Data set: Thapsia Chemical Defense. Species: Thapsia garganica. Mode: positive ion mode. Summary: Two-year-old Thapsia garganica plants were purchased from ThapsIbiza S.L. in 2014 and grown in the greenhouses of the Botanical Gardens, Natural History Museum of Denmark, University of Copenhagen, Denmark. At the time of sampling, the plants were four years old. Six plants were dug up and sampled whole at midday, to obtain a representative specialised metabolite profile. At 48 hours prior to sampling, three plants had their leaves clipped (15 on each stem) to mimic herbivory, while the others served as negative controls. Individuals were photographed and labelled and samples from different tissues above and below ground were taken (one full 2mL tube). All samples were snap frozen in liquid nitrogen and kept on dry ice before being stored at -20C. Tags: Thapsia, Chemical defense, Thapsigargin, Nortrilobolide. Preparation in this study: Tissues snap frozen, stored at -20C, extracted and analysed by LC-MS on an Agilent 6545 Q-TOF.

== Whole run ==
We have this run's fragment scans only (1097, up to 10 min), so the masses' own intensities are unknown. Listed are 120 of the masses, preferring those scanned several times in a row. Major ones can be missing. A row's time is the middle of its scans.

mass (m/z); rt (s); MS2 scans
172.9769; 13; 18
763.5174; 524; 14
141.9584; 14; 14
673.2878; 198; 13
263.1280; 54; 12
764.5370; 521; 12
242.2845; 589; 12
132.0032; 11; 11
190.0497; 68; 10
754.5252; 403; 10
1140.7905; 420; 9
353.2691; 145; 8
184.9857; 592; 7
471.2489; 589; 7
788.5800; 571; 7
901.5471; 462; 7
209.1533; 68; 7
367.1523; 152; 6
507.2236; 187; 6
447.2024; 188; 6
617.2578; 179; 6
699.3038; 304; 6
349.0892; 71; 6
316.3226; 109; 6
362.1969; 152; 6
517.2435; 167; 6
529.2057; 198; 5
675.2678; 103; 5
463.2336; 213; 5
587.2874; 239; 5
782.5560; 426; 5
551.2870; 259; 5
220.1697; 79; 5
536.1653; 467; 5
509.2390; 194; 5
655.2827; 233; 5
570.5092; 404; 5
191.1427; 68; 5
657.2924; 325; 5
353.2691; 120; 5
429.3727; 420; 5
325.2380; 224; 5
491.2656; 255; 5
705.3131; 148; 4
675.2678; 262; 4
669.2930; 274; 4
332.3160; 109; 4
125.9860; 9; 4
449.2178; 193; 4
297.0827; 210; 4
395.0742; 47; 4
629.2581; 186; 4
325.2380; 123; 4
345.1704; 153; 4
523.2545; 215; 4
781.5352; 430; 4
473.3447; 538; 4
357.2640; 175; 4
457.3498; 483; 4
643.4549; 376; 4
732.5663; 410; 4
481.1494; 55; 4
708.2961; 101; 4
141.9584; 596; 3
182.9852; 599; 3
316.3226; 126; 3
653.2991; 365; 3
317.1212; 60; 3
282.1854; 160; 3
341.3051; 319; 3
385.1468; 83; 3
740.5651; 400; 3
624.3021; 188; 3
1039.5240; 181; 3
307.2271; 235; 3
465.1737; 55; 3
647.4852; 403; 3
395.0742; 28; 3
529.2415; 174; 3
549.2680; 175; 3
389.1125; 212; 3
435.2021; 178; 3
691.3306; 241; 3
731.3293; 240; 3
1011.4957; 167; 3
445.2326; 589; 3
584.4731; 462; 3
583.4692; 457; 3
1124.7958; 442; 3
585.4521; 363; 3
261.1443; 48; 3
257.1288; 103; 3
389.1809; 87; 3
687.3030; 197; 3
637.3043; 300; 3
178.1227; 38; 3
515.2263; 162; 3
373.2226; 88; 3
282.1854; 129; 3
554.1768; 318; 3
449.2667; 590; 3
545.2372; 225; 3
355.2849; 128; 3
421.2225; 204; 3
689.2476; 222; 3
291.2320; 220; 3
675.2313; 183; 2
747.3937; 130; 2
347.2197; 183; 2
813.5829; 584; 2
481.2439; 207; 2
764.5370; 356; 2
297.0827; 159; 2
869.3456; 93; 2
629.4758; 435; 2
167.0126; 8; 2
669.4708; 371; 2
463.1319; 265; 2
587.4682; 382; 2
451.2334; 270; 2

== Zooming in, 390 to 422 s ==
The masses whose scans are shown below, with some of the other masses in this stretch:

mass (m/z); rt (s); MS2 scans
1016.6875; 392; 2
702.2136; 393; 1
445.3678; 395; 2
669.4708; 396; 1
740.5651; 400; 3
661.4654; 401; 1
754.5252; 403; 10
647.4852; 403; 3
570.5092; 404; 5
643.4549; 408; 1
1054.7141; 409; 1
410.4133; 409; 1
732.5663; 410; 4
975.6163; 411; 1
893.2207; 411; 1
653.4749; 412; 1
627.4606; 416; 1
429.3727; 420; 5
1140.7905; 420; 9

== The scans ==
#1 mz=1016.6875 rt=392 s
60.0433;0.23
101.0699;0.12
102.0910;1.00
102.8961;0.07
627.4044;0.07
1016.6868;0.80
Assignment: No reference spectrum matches. No formula scored well. By mass alone: 101.0699 C4H9N2O+, 60.0433 C2H6NO+.

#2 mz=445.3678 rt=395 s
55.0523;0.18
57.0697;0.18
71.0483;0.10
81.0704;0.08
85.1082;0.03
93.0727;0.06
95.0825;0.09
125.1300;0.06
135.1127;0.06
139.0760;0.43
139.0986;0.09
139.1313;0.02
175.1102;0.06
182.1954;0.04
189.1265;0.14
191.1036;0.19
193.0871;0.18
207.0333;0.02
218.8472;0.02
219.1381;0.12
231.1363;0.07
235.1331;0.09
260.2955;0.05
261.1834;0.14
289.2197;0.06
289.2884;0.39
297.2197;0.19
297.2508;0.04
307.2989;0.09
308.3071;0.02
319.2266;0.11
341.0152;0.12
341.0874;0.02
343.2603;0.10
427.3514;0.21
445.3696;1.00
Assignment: Tentative composition C29H49O3+.
Peaks:
445.3696 = C29H49O3+ (precursor)
343.2603 = C23H35O2+
319.2266 = C20H31O3+
307.2989 = C21H39O+
289.2884 = C21H37+
261.1834 = C17H25O2+
235.1331 = C14H19O3+
231.1363 = C15H19O2+
219.1381 = C14H19O2+
189.1265 = C13H17O+
175.1102 = C12H15O+
139.0760 = C8H11O2+
81.0704 = C6H9+
71.0483 = C4H7O+
57.0697 = C4H9+

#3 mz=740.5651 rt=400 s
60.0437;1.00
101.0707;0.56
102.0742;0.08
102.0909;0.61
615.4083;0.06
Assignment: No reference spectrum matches. No formula scored well. By mass alone: 101.0707 C4H9N2O+, 60.0437 C2H6NO+.

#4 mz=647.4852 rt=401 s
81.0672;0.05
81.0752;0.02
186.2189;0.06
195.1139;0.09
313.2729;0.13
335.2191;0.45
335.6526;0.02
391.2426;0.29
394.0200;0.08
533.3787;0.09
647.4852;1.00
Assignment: C37H68NaO7+; most likely C37H68O7 as [M+Na]+. No structure assigned. Likely class: Glycerolipids.
Peaks:
647.4852 = C37H68NaO7+ (precursor)
533.3787 = C30H54NaO6+
391.2426 = C21H36NaO5+
313.2729 = C19H37O3+

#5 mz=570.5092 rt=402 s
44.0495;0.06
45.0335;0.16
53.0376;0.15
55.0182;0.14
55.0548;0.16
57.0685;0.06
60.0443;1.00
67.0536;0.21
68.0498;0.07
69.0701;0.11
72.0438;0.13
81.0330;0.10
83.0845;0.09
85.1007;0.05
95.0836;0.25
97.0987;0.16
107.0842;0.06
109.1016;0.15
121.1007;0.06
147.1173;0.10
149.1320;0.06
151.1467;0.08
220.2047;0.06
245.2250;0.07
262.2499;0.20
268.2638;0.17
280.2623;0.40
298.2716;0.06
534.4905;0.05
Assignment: Tentative composition C34H68NO5+.
Peaks:
534.4905 = C34H64NO3+
298.2716 = C18H36NO2+
280.2623 = C18H34NO+
268.2638 = C17H34NO+
245.2250 = C18H29+
220.2047 = C15H26N+
151.1467 = C11H19+
149.1320 = C11H17+
147.1173 = C11H15+
121.1007 = C9H13+
109.1016 = C8H13+
107.0842 = C8H11+
85.1007 = C6H13+
83.0845 = C6H11+
81.0330 = C5H5O+
72.0438 = C3H6NO+
69.0701 = C5H9+
68.0498 = C4H6N+
67.0536 = C5H7+
60.0443 = C2H6NO+
55.0548 = C4H7+
55.0182 = C3H3O+
53.0376 = C4H5+
45.0335 = C2H5O+
44.0495 = C2H6N+

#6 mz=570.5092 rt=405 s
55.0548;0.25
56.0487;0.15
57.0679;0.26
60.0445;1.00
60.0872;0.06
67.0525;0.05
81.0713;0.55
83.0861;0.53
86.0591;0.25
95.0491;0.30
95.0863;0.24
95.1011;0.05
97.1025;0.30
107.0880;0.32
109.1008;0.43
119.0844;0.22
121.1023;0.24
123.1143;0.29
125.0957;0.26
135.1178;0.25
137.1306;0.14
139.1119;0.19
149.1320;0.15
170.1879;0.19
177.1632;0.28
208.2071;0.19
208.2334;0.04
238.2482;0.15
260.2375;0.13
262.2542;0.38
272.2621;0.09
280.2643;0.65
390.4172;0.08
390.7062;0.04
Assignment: Tentative composition C34H68NO5+.
Peaks:
280.2643 = C18H34NO+
262.2542 = C18H32N+
260.2375 = C18H30N+
177.1632 = C13H21+
149.1320 = C11H17+
139.1119 = C9H15O+
125.0957 = C8H13O+
119.0844 = C9H11+
109.1008 = C8H13+
95.0863 = C7H11+
95.0491 = C6H7O+
83.0861 = C6H11+
55.0548 = C4H7+

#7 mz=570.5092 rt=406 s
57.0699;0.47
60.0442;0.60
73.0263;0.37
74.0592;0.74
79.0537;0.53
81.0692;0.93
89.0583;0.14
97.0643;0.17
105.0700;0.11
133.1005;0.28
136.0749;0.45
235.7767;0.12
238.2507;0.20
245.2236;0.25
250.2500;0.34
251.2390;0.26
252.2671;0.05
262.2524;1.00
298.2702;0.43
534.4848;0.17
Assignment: Tentative composition C34H68NO5+.
Peaks:
534.4848 = C34H64NO3+
262.2524 = C18H32N+
252.2671 = C17H34N+
238.2507 = C16H32N+
136.0749 = C8H10NO+
133.1005 = C10H13+
105.0700 = C8H9+
97.0643 = C6H9O+
81.0692 = C6H9+
79.0537 = C6H7+
74.0592 = C3H8NO+
60.0442 = C2H6NO+
57.0699 = C4H9+

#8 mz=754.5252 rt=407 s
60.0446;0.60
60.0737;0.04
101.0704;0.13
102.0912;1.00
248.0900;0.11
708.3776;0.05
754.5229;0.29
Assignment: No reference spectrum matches. No formula scored well. By mass alone: 101.0704 C4H9N2O+, 60.0446 C2H6NO+.

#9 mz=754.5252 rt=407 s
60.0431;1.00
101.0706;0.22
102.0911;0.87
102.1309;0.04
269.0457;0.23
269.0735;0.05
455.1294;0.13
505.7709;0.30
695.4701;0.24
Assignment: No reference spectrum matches. No formula scored well. By mass alone: 101.0706 C4H9N2O+, 60.0431 C2H6NO+.

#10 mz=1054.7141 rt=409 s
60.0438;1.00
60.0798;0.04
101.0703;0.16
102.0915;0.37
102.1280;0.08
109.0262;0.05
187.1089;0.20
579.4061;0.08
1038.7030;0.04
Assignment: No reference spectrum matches. No formula scored well. By mass alone: 102.1280 C6H16N+, 101.0703 C4H9N2O+, 60.0438 C2H6NO+.

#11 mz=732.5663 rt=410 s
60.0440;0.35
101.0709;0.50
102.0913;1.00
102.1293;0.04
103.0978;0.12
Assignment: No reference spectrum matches. No formula scored well. By mass alone: 103.0978 C3H11N4+, 101.0709 C4H9N2O+, 60.0440 C2H6NO+.

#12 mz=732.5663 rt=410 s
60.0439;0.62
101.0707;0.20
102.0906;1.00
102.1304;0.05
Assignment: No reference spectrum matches. No formula scored well. By mass alone: 101.0707 C4H9N2O+, 60.0439 C2H6NO+.

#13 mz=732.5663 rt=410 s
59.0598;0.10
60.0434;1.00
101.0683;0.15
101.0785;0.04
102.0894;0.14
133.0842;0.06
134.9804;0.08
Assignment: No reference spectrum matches. No formula scored well. By mass alone: 60.0434 C2H6NO+, 59.0598 C2H7N2+.

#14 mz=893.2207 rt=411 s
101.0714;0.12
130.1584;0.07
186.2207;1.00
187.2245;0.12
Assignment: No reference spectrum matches. No formula scored well. By mass alone: 130.1584 C8H20N+, 101.0714 C4H9N2O+.

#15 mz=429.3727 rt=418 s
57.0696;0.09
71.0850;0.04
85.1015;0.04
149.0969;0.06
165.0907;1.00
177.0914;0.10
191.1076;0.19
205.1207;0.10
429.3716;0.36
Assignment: Composition C29H49O2+; not identified further. Likely class: Prenol lipids.
Peaks:
429.3716 = C29H49O2+ (precursor)
205.1207 = C13H17O2+
177.0914 = C11H13O2+
165.0907 = C10H13O2+
85.1015 = C6H13+
71.0850 = C5H11+
57.0696 = C4H9+
Possible structures for C29H48O2 [M+H]+ (probability):
Cc1c(C)c2c(c(C)c1O)CCC(C)(C=CCC(C)CCCC(C)CCCC(C)C)O2: 0.26
none of these: 0.74

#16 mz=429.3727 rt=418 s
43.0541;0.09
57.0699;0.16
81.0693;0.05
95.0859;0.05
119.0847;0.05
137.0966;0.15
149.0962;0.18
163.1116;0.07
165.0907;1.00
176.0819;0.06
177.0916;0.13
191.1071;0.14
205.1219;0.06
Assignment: Tentative composition C29H49O2+.
Peaks:
205.1219 = C13H17O2+
191.1071 = C12H15O2+
177.0916 = C11H13O2+
165.0907 = C10H13O2+
163.1116 = C11H15O+
149.0962 = C10H13O+
137.0966 = C9H13O+
119.0847 = C9H11+
95.0859 = C7H11+
81.0693 = C6H9+
57.0699 = C4H9+
43.0541 = C3H7+

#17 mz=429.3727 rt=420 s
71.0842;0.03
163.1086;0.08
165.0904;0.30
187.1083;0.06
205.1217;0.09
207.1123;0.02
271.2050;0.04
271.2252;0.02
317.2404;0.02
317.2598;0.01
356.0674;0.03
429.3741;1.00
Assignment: Tentative composition C29H49O2+. This scan alone may not settle the call.
Peaks:
429.3741 = C29H49O2+ (precursor)
271.2050 = C19H27O+
205.1217 = C13H17O2+
165.0904 = C10H13O2+
71.0842 = C5H11+
Possible structures for C29H48O2 [M+H]+ (probability):
Cc1c(C)c2c(c(C)c1O)CCC(C)(C=CCC(C)CCCC(C)CCCC(C)C)O2: 0.28
Cc1c(C)c2c(c(C)c1O)CCC(C)(CCCC(C)CCCC(C)CCC1CC1C)O2: 0.03
C=C(C)C(CCC(C)CCCC(C)C)CCC1(C)CCc2c(C)c(O)c(C)c(C)c2O1: 0.03
none of these: 0.66

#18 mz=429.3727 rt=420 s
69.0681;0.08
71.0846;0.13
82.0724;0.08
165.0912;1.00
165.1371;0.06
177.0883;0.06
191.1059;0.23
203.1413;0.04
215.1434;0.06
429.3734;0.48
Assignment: C29H49O2+; most likely C29H48O2 as [M+H]+. No structure assigned.
Peaks:
429.3734 = C29H49O2+ (precursor)
215.1434 = C15H19O+
203.1413 = C14H19O+
191.1059 = C12H15O2+
165.0912 = C10H13O2+
71.0846 = C5H11+

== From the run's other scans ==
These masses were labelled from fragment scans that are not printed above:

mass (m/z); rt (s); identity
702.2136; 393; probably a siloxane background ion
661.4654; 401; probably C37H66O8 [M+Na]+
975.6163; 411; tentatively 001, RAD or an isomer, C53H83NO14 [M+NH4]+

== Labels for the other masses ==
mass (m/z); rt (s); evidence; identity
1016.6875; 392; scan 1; unlabelled
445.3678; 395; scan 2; tentatively C29H49O3+
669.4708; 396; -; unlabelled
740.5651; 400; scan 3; unlabelled
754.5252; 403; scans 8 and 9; unlabelled
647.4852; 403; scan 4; probably C37H68O7 [M+Na]+
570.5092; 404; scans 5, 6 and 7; tentatively C34H68NO5+
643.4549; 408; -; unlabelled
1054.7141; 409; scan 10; unlabelled
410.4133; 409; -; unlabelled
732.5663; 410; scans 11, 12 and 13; unlabelled
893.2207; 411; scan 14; unlabelled
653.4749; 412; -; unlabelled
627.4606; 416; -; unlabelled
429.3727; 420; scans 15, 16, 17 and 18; probably C29H48O2 [M+H]+
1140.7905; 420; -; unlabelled